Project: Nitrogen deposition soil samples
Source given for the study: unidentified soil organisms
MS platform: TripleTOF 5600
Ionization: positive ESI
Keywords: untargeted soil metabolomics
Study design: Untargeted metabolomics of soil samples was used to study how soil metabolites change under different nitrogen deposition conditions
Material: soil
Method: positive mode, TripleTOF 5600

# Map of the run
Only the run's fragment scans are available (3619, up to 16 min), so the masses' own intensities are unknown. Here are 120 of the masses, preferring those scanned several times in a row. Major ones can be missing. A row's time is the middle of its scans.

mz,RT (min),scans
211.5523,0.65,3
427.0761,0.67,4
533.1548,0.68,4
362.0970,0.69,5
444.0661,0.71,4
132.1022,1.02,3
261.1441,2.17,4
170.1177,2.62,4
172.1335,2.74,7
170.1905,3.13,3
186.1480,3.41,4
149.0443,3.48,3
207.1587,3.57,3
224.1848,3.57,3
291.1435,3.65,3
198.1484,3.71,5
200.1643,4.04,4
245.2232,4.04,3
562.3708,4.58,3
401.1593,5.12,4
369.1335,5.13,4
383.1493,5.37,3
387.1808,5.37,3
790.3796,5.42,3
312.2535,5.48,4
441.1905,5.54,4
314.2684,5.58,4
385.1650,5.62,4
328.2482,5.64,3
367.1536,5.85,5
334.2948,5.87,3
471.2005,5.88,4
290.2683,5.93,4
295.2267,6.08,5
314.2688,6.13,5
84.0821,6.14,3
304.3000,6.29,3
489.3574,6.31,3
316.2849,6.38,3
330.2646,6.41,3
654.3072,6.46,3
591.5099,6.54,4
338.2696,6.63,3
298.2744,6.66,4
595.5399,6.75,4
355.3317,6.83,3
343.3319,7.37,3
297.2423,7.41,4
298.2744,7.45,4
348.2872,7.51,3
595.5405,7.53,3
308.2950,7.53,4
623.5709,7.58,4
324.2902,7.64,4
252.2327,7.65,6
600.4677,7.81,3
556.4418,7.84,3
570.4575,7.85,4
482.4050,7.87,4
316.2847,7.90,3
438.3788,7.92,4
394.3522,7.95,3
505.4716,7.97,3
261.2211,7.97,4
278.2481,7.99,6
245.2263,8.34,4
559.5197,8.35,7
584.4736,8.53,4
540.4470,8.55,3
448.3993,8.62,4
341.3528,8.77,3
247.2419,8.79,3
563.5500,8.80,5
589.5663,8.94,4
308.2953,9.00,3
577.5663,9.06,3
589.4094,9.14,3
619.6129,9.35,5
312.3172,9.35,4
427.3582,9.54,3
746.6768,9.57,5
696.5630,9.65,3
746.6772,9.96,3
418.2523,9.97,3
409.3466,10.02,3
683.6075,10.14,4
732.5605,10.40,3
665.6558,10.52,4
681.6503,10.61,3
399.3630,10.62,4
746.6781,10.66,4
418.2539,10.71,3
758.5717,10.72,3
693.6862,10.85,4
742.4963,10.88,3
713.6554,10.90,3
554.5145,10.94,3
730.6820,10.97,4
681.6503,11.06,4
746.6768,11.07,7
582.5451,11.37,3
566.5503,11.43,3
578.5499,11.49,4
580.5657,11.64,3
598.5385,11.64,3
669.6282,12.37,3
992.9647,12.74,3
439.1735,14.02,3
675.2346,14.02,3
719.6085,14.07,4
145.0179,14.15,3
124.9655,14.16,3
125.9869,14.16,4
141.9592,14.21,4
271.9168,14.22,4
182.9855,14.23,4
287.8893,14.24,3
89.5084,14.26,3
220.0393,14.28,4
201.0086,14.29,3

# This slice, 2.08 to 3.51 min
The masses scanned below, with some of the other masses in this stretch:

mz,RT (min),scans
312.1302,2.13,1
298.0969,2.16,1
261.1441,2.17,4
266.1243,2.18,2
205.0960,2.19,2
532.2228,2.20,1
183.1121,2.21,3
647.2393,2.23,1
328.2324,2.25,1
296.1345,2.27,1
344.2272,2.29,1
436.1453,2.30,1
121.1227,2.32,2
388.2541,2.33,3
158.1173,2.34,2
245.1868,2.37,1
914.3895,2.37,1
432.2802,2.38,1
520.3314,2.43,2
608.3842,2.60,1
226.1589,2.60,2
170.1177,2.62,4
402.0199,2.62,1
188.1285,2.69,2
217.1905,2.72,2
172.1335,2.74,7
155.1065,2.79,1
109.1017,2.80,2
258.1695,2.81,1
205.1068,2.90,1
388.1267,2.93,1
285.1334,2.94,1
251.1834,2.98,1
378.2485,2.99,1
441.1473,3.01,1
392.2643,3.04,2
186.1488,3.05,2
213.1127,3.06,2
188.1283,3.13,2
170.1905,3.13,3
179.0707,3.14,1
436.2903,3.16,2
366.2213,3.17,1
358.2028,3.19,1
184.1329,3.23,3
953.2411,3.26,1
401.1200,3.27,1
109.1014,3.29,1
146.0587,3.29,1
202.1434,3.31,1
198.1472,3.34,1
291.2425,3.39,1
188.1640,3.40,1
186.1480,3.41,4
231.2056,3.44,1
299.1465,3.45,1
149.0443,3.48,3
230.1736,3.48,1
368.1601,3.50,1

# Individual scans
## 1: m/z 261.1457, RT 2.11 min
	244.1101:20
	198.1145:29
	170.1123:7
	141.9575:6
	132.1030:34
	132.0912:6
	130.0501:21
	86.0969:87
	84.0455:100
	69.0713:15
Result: gamma-Glutamylleucine, C11H20N2O5, [M+H]+, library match (level 2). SMILES CC(C)CC(NC(=O)CCC(N)C(=O)O)C(=O)O Stereochemistry is not determined. Class: Organic acids and derivatives / Carboxylic acids and derivatives.

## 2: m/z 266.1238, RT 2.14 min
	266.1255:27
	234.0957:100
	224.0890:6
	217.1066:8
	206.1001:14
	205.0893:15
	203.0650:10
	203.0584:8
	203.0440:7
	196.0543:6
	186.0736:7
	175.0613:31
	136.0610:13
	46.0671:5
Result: Neutral losses: C3H9NO2 to 175.0613. Tentative composition C11H16N5O3+. This scan alone may not settle the call. Some main peaks are unassigned, so the spectrum may be mixed.

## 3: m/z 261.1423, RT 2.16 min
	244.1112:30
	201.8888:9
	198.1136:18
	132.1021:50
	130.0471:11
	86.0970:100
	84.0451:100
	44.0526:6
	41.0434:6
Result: Tentatively gamma-Glutamylleucine, CC(C)CC(NC(=O)CCC(N)C(=O)O)C(=O)O or a related isomer (C11H20N2O5, [M+H]+). Likely class: Carboxylic acids and derivatives.

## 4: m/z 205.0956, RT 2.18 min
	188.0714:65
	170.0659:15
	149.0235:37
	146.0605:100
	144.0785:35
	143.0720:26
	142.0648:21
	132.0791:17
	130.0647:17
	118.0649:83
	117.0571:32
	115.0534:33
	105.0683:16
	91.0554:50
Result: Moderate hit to Tryptophan, NC(Cc1c[nH]c2ccccc12)C(=O)O; C11H12N2O2 as [M+H]+. The formula is firmer than the structure. Compound class: Organoheterocyclic compounds / Indoles and derivatives.

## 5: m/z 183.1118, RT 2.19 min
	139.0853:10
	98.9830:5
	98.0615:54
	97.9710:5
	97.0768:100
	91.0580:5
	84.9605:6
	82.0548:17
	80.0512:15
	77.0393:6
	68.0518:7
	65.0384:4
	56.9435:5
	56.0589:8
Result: Fragments with one fitting formula: 97.0768 C5H9N2+, 77.0393 C6H5+.

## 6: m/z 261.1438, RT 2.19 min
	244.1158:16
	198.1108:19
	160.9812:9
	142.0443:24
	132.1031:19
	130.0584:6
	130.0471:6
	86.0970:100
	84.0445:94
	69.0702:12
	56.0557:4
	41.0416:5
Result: Fragment formulas: 132.1031 C6H14NO2+, 86.0970 C5H12N+, 84.0445 C4H6NO+. Level 2: gamma-Glutamylleucine | C11H20N2O5 | [M+H]+ | CC(C)CC(NC(=O)CCC(N)C(=O)O)C(=O)O No standard was run, so an isomer is possible. Compound class: Organic acids and derivatives > Carboxylic acids and derivatives.

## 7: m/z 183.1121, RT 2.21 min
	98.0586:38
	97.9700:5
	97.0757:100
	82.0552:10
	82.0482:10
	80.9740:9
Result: Tentative composition C9H15N2O2+. The call may need more than this one scan.

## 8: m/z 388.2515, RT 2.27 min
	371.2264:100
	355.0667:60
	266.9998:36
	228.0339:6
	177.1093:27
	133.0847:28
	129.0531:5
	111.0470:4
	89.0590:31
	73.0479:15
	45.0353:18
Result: Neutral losses: NH3 to 371.2264. Tentative composition C16H38NO9+. This scan alone may not settle the call.

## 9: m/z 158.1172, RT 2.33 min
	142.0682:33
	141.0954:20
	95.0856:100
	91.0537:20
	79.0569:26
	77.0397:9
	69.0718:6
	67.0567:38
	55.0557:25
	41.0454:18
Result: Tentative composition C8H16NO2+. This scan alone may not settle the call.

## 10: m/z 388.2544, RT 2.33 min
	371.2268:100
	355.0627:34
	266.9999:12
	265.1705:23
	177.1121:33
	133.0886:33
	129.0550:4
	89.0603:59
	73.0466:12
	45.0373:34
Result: Fragment formulas: 371.2268 C16H35O9+, 89.0603 C4H9O2+. The ion is C16H38NO9+. Likely class: Organooxygen compounds.

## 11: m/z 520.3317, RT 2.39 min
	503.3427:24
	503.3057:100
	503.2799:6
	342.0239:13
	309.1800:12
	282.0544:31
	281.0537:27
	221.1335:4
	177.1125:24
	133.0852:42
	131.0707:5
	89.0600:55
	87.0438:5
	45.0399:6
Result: Neutral losses: NH3 to 503.3057. [M+NH4]+ of C22H46O12; best candidate, uncertain: undecaethylene glycol, OCCOCCOCCOCCOCCOCCOCCOCCOCCOCCOCCO. Likely class: Organooxygen compounds.
Possible structures for C22H46O12 [M+NH4]+ (probability):
undecaethylene glycol, OCCOCCOCCOCCOCCOCCOCCOCCOCCOCCOCCO 0.63
none of these 0.37

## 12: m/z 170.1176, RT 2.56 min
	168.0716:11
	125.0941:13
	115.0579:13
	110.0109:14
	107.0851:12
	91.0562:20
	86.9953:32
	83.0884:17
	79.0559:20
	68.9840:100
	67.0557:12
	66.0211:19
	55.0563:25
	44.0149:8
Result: The ion is C9H16NO2+. This scan alone may not settle the call. Some main peaks are unassigned, so the spectrum may be mixed.

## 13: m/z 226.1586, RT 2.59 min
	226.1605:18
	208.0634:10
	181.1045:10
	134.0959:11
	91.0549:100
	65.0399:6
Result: Tentative composition C16H20N+. The call may need more than this one scan.

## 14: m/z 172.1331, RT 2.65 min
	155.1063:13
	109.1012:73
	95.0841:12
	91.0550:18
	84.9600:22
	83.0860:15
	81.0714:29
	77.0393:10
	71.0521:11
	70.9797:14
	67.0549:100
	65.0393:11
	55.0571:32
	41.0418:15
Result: Assigned product ions: 155.1063 C9H15O2+, 109.1012 C8H13+, 91.0550 C7H7+, 83.0860 C6H11+, 67.0549 C5H7+, 65.0393 C5H5+. The ion is C9H18NO2+.

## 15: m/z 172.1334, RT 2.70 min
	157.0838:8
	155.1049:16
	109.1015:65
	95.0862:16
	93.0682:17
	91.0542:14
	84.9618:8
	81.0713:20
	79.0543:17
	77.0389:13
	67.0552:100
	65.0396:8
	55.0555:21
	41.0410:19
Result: The ion is C9H18NO2+.

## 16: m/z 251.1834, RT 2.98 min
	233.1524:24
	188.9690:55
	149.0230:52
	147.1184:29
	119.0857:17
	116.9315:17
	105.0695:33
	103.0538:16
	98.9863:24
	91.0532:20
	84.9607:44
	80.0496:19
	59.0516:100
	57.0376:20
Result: Fragments with one fitting formula: 119.0857 C9H11+, 105.0695 C8H9+.

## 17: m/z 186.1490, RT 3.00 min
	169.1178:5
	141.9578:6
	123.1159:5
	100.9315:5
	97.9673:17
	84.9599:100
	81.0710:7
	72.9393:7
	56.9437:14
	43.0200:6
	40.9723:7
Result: The ion is C10H20NO2+. Some main peaks are unassigned, so the spectrum may be mixed.

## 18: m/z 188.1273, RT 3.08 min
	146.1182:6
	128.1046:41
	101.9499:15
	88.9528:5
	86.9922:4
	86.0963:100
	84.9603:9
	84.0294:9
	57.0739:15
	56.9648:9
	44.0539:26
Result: Tentative composition C9H18NO3+. Another ion of the same compound would help confirm this.

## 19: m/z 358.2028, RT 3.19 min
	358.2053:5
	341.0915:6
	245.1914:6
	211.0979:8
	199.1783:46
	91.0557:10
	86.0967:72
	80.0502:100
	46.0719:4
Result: Fragments with one fitting formula: 86.0967 C5H12N+, 80.0502 C5H6N+. Commonly read as 86.0967 (leucine or isoleucine immonium), though other structures fit.

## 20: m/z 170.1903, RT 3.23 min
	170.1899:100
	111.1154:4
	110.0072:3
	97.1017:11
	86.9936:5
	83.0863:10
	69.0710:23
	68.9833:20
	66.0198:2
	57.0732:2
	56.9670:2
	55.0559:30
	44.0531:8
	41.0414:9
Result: The ion is C11H24N+.

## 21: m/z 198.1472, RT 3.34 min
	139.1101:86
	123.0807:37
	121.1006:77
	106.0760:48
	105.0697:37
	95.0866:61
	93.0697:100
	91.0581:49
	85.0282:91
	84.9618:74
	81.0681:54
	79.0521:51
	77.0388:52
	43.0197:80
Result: Fragments with one fitting formula: 121.1006 C9H13+, 93.0697 C7H9+, 85.0282 C4H5O2+.

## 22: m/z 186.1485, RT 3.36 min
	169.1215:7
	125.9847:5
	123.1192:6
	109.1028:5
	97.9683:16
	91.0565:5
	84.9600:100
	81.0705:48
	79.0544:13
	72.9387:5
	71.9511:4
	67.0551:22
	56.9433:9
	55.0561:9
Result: The ion is C10H20NO2+. This scan alone may not settle the call. Some main peaks are unassigned, so the spectrum may be mixed.

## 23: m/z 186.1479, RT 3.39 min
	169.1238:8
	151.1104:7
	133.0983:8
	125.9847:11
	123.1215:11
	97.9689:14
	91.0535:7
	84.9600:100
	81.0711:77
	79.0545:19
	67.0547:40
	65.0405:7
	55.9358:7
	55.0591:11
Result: The ion is C10H20NO2+. This scan alone may not settle the call. Some main peaks are unassigned, so the spectrum may be mixed.

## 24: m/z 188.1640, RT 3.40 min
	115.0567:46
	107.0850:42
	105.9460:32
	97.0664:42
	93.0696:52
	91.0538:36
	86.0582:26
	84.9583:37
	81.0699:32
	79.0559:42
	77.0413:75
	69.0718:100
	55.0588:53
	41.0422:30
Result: Tentative composition C10H22NO2+. Some main peaks are unassigned, so the spectrum may be mixed.

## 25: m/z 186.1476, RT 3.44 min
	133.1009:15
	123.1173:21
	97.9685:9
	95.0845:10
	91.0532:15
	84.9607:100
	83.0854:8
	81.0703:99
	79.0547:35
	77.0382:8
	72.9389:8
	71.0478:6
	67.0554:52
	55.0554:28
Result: The ion is C10H20NO2+.

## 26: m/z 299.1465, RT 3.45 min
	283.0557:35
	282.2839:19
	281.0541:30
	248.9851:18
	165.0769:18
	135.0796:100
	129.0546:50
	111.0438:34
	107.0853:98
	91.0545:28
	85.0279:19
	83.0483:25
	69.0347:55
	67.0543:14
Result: Likely formula C15H22O6 ([M+H]+, ion C15H23O6+).
Possible structures for C15H22O6 [M+H]+ (probability):
Cc1ccc(C2OC(CO)C(O)C(C(O)CO)O2)cc1C 0.18
Cc1ccc(C2OCC(O)C(C(O)C(O)CO)O2)cc1C 0.04
none of these 0.78

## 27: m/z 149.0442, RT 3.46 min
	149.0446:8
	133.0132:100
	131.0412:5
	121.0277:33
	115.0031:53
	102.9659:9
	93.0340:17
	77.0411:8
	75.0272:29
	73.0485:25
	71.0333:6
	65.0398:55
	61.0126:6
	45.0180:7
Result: Not annotated.

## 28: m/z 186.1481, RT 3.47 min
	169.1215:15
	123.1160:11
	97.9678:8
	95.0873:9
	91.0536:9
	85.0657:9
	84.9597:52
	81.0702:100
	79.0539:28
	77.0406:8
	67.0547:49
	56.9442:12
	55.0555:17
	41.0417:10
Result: The ion is C10H20NO2+.

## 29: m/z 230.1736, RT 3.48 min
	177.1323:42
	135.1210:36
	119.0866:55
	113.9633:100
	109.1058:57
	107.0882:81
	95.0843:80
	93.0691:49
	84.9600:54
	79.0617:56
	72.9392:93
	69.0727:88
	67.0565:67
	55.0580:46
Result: Tentative composition C12H24NO3+. The call may need more than this one scan. Some main peaks are unassigned, so the spectrum may be mixed.

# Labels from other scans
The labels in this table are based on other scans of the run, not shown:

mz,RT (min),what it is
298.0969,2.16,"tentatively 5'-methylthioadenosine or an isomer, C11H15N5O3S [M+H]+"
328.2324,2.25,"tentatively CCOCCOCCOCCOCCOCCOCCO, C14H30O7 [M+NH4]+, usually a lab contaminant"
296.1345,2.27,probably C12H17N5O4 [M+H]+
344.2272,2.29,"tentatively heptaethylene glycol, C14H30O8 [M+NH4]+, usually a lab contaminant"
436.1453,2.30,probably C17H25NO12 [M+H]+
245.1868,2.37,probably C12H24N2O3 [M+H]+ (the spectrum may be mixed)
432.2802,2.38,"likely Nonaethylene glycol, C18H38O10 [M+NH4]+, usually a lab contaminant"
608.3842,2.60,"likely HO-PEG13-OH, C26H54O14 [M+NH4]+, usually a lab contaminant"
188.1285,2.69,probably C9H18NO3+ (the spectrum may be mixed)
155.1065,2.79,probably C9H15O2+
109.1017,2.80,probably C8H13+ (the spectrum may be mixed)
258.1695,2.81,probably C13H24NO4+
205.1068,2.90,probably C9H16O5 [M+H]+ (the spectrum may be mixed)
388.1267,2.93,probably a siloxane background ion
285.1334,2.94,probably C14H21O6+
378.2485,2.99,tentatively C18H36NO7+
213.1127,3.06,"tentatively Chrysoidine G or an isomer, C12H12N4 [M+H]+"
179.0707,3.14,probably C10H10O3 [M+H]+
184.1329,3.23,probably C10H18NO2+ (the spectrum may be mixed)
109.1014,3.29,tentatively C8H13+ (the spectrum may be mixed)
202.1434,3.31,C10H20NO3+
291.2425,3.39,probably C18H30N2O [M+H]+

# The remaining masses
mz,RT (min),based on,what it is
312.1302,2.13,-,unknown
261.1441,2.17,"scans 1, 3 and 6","putatively gamma-Glutamylleucine or an isomer, C11H20N2O5 [M+H]+"
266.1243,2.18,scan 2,tentatively C11H16N5O3+ (the spectrum may be mixed)
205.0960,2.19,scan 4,"tentatively Tryptophan or an isomer, C11H12N2O2 [M+H]+"
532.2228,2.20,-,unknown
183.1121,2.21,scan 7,tentatively C9H15N2O2+
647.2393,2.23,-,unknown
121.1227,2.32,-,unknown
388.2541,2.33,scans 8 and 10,tentatively C16H38NO9+
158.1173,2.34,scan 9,tentatively C8H16NO2+
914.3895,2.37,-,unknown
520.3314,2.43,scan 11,"tentatively undecaethylene glycol, C22H46O12 [M+NH4]+, usually a lab contaminant"
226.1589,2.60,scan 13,tentatively C16H20N+
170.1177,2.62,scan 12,probably C9H16NO2+ (the spectrum may be mixed)
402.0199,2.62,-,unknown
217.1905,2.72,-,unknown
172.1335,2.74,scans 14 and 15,C9H18NO2+
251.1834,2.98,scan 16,unknown
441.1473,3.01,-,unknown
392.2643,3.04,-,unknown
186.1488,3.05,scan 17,probably C10H20NO2+ (the spectrum may be mixed)
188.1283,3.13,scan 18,tentatively C9H18NO3+
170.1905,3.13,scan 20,probably C11H24N+
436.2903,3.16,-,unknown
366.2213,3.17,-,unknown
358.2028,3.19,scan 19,unknown
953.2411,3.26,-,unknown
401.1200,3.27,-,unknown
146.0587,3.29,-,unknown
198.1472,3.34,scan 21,unknown
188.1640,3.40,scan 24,tentatively C10H22NO2+ (the spectrum may be mixed)
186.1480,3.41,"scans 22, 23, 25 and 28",probably C10H20NO2+ (the spectrum may be mixed)
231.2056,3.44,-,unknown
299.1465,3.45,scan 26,probably C15H22O6 [M+H]+
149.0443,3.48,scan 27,unknown
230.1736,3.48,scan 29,tentatively C12H24NO3+ (the spectrum may be mixed)
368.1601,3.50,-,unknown